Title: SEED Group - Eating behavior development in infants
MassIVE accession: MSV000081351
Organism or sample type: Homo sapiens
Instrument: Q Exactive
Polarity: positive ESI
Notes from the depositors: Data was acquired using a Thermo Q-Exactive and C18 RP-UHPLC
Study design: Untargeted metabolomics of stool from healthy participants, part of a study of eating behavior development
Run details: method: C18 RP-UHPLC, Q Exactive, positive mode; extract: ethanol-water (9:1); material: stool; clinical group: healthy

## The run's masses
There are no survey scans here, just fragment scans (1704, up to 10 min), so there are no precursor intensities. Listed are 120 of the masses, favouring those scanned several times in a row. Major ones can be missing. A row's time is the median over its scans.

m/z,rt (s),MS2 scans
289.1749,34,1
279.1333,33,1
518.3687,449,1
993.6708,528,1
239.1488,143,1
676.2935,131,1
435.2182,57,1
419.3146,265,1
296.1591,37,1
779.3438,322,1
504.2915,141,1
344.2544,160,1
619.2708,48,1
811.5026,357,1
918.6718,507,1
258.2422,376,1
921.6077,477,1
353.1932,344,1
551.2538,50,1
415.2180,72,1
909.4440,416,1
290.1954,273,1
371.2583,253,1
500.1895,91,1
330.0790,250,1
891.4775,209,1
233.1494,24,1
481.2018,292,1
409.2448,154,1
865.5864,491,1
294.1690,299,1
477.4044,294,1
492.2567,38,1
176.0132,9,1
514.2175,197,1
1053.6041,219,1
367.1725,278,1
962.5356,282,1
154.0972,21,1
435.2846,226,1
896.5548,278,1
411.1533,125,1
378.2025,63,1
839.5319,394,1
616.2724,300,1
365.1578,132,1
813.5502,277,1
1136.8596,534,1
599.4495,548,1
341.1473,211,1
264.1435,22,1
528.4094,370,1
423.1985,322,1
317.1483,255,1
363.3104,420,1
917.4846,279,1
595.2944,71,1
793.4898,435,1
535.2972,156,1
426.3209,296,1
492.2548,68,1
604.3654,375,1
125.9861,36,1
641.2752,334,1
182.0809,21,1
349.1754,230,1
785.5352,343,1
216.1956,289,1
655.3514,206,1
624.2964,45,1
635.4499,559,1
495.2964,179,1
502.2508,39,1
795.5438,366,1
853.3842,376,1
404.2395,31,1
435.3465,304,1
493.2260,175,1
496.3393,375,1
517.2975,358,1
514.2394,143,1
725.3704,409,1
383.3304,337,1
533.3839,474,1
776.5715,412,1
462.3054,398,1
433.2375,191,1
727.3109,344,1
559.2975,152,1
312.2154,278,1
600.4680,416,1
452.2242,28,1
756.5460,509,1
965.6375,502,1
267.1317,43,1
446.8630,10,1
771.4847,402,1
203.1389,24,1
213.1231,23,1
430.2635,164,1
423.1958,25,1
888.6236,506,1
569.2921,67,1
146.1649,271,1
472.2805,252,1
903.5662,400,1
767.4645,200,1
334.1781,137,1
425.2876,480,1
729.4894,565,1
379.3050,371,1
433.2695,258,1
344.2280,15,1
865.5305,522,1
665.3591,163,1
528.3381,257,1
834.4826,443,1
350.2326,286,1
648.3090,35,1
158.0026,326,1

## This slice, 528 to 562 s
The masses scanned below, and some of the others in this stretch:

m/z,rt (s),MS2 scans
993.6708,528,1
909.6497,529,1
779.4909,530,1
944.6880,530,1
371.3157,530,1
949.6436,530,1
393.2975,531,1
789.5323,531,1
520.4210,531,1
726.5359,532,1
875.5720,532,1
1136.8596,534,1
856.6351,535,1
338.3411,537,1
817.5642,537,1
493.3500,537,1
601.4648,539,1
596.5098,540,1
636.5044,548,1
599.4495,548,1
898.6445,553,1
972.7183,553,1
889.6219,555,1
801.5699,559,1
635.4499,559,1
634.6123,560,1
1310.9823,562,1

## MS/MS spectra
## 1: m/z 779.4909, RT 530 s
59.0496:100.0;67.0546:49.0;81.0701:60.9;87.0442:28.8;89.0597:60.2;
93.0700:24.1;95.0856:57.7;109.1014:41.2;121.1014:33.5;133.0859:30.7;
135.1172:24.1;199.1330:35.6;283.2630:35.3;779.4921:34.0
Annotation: By mass alone: 135.1172 C10H15+, 121.1014 C9H13+, 109.1014 C8H13+, 95.0856 C7H11+, 93.0700 C7H9+, 89.0597 C4H9O2+, 87.0442 C4H7O2+, 81.0701 C6H9+, 67.0546 C5H7+, 59.0496 C3H7O+. Commonly read as 89.0597 (polyethylene glycol unit), though other structures fit.

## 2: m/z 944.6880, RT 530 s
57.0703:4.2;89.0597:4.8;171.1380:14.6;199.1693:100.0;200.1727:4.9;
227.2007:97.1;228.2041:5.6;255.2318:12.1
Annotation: C48H98NO16+; most likely C48H94O16 as [M+NH4]+. No structure assigned. Class: Glycerolipids.
Chance of each structure for C48H94O16 [M+NH4]+:
  11% CCCCCCCCCCCCCC(=O)OCCOCCOCCOCCOCCOCCOCCOCCOCCOCCOCCOCCOCCOC(=O)CCCCCCC (in silico)
  10% CCCCCCCCCCCC(=O)OCCOCCOCCOCCOCCOCCOCCOCCOCCOCCOCCOCCOCCOC(=O)CCCCCCCCC (in silico)
  79% something else
Assigned peaks:
  255.2318: C16H31O2+
  227.2007: C14H27O2+
  199.1693: C12H23O2+
  171.1380: C10H19O2+
  89.0597: C4H9O2+
  57.0703: C4H9+

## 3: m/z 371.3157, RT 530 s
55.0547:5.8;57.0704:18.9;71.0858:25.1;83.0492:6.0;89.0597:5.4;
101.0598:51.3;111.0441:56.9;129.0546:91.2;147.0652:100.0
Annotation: Putatively Di(2-ethylhexyl) adipate (C22H42O4, [M+H]+): CCCCC(CC)COC(=O)CCCCC(=O)OCC(CC)CCCC.
Assigned peaks:
  147.0652: C6H11O4+
  129.0546: C6H9O3+
  111.0441: C6H7O2+
  101.0598: C5H9O2+
  83.0492: C5H7O+
  71.0858: C5H11+
  57.0704: C4H9+ (piece *CCCC)
  55.0547: C4H7+

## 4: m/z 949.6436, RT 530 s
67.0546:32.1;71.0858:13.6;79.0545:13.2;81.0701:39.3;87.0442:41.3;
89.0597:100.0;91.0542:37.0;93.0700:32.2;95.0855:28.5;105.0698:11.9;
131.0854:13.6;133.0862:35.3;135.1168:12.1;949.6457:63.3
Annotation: Elutes with scan 2, and together they fit one molecule, C48H94O16, as [M+NH4]+ there and [M+Na]+ here. That would make the ion C48H94NaO16+.
Assigned peaks:
  949.6457: C48H94NaO16+ precursor
  135.1168: C10H15+
  131.0854: C10H11+
  105.0698: C8H9+
  95.0855: C7H11+
  93.0700: C7H9+
  91.0542: C7H7+
  89.0597: C4H9O2+
  87.0442: C4H7O2+
  81.0701: C6H9+
  79.0545: C6H7+
  71.0858: C5H11+
  67.0546: C5H7+

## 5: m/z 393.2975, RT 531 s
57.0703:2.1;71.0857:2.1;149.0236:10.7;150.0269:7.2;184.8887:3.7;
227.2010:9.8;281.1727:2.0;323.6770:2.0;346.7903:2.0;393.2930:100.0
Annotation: Comes out with scan 3, and together they fit one molecule, C22H42O4, as [M+H]+ there and [M+Na]+ here. That would make the ion C22H42NaO4+.

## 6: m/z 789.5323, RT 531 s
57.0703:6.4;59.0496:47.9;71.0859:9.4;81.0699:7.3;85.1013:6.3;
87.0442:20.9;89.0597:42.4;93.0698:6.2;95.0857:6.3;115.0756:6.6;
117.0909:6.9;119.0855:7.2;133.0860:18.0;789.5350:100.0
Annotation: By mass alone: 119.0855 C9H11+, 117.0909 C6H13O2+, 115.0756 C6H11O2+, 95.0857 C7H11+, 93.0698 C7H9+, 89.0597 C4H9O2+, 87.0442 C4H7O2+, 85.1013 C6H13+, 81.0699 C6H9+, 71.0859 C5H11+, 59.0496 C3H7O+, 57.0703 C4H9+. Commonly read as 89.0597 (polyethylene glycol unit), though other structures fit.

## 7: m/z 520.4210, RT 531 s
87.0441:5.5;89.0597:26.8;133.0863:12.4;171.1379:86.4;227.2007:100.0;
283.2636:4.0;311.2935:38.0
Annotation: [M+NH4]+ of C28H54O7; a weak lead is CCCCCCCCCCCC(=O)OCCOCCOCCOCCOC(=O)CCCCCCC or something close to it.
Chance of each structure for C28H54O7 [M+NH4]+:
  35% CCCCCCCCCCCC(=O)OCCOCCOCCOCCOC(=O)CCCCCCC
  24% CCCCCCCCCCCC(=O)OCCOCCOCCOCCOC(=O)C(CC)CCCC
  41% something else
Assigned peaks:
  311.2935: C20H39O2+
  283.2636: C18H35O2+
  227.2007: C14H27O2+
  171.1379: C10H19O2+
  87.0441: C4H7O2+

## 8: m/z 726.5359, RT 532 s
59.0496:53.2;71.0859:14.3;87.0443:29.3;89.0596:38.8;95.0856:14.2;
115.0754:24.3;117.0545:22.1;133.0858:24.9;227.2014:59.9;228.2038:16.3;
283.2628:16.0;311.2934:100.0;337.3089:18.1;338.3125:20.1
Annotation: [M+NH4]+ of C37H72O12; a weak lead is CCCCCCCCCCCCCCCCCC(=O)OCCOCCOCCOCCOCCOCCOCCOCCOCCC(=O)O or something close to it. This scan alone may not settle the call.
Assigned peaks:
  337.3089: C22H41O2+
  311.2934: C20H39O2+
  283.2628: C18H35O2+
  227.2014: C14H27O2+
  117.0545: C5H9O3+
  115.0754: C6H11O2+
  95.0856: C7H11+
  89.0596: C4H9O2+
  87.0443: C4H7O2+
  71.0859: C5H11+
  59.0496: C3H7O+

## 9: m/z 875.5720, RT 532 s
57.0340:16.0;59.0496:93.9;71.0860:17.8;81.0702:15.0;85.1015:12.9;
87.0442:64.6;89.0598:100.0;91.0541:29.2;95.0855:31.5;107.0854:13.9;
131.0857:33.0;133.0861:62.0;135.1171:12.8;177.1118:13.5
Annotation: By mass alone: 135.1171 C10H15+, 131.0857 C10H11+, 107.0854 C8H11+, 95.0855 C7H11+, 91.0541 C7H7+, 89.0598 C4H9O2+, 87.0442 C4H7O2+, 85.1015 C6H13+, 81.0702 C6H9+, 71.0860 C5H11+, 59.0496 C3H7O+, 57.0340 C3H5O+. Commonly read as 91.0541 (benzyl or tropylium), 89.0598 (polyethylene glycol unit), though other structures fit.

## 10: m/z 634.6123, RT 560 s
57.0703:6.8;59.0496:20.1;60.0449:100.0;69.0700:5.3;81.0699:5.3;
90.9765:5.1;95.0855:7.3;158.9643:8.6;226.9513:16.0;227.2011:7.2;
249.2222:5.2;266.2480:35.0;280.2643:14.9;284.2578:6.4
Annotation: Formula candidates: C41H80NO3+ 0.73. Top candidate: [M+H]+ of C41H79NO3. Under C41H80NO3+: fragments: 284.2578 C17H34NO2+, 280.2643 C18H34NO+, 266.2480 C17H32NO+, 249.2222 C17H29O+, 227.2011 C14H27O2+, 95.0855 C7H11+, 81.0699 C6H9+, 69.0700 C5H9+, 60.0449 C2H6NO+, 59.0496 C3H7O+, 57.0703 C4H9+.

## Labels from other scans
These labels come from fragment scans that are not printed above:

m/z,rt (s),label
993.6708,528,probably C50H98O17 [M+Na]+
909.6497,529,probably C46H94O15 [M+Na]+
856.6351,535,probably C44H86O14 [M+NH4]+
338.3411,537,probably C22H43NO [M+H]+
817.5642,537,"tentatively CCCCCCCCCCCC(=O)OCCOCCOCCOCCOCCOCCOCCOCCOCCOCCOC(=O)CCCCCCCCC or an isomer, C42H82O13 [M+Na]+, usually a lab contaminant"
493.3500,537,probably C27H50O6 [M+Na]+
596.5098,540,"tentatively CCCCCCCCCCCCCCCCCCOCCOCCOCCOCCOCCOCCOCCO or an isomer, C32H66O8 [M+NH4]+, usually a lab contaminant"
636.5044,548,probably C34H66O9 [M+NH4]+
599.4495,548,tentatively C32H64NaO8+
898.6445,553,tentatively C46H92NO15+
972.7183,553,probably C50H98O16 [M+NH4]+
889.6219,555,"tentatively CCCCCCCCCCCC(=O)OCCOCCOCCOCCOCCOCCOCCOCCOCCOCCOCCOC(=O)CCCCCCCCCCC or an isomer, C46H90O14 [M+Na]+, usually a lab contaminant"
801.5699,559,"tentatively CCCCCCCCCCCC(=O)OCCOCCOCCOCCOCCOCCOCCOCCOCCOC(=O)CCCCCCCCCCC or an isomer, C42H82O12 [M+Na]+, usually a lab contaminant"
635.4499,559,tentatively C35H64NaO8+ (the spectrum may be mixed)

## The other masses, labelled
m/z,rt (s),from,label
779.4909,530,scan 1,unknown
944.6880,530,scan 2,probably C48H94O16 [M+NH4]+
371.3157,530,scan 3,"putatively Di(2-ethylhexyl) adipate, C22H42O4 [M+H]+, usually a lab contaminant"
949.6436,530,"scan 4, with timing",probably [M+Na]+ of the molecule that gives 944.6880 (C48H94O16)
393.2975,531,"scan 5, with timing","probably [M+Na]+ of the molecule that gives 371.3157 (putatively Di(2-ethylhexyl) adipate), usually a lab contaminant"
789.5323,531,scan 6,unknown
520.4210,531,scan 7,"tentatively CCCCCCCCCCCC(=O)OCCOCCOCCOCCOC(=O)CCCCCCC or an isomer, C28H54O7 [M+NH4]+, usually a lab contaminant"
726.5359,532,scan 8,"tentatively CCCCCCCCCCCCCCCCCC(=O)OCCOCCOCCOCCOCCOCCOCCOCCOCCC(=O)O or an isomer, C37H72O12 [M+NH4]+, usually a lab contaminant"
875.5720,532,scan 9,unknown
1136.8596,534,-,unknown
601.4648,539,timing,"probably [M+Na]+ of the molecule that gives 596.5098 (tentatively CCCCCCCCCCCCCCCCCCOCCOCCOCCOCCOCCOCCOCCO or an isomer), usually a lab contaminant"
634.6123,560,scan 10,unknown
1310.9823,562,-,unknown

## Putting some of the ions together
- At 530 s, 2 masses probably come from one molecule, C48H94O16: 944.6880 [M+NH4]+ and 949.6436 [M+Na]+.
- At 530 s, 2 masses probably come from one molecule, putatively Di(2-ethylhexyl) adipate (C22H42O4), usually a lab contaminant: 371.3157 [M+H]+ and 393.2975 [M+Na]+.
- At 540 s, 2 masses probably come from one molecule, tentatively CCCCCCCCCCCCCCCCCCOCCOCCOCCOCCOCCOCCOCCO or an isomer (C32H66O8), usually a lab contaminant: 596.5098 [M+NH4]+ and 601.4648 [M+Na]+.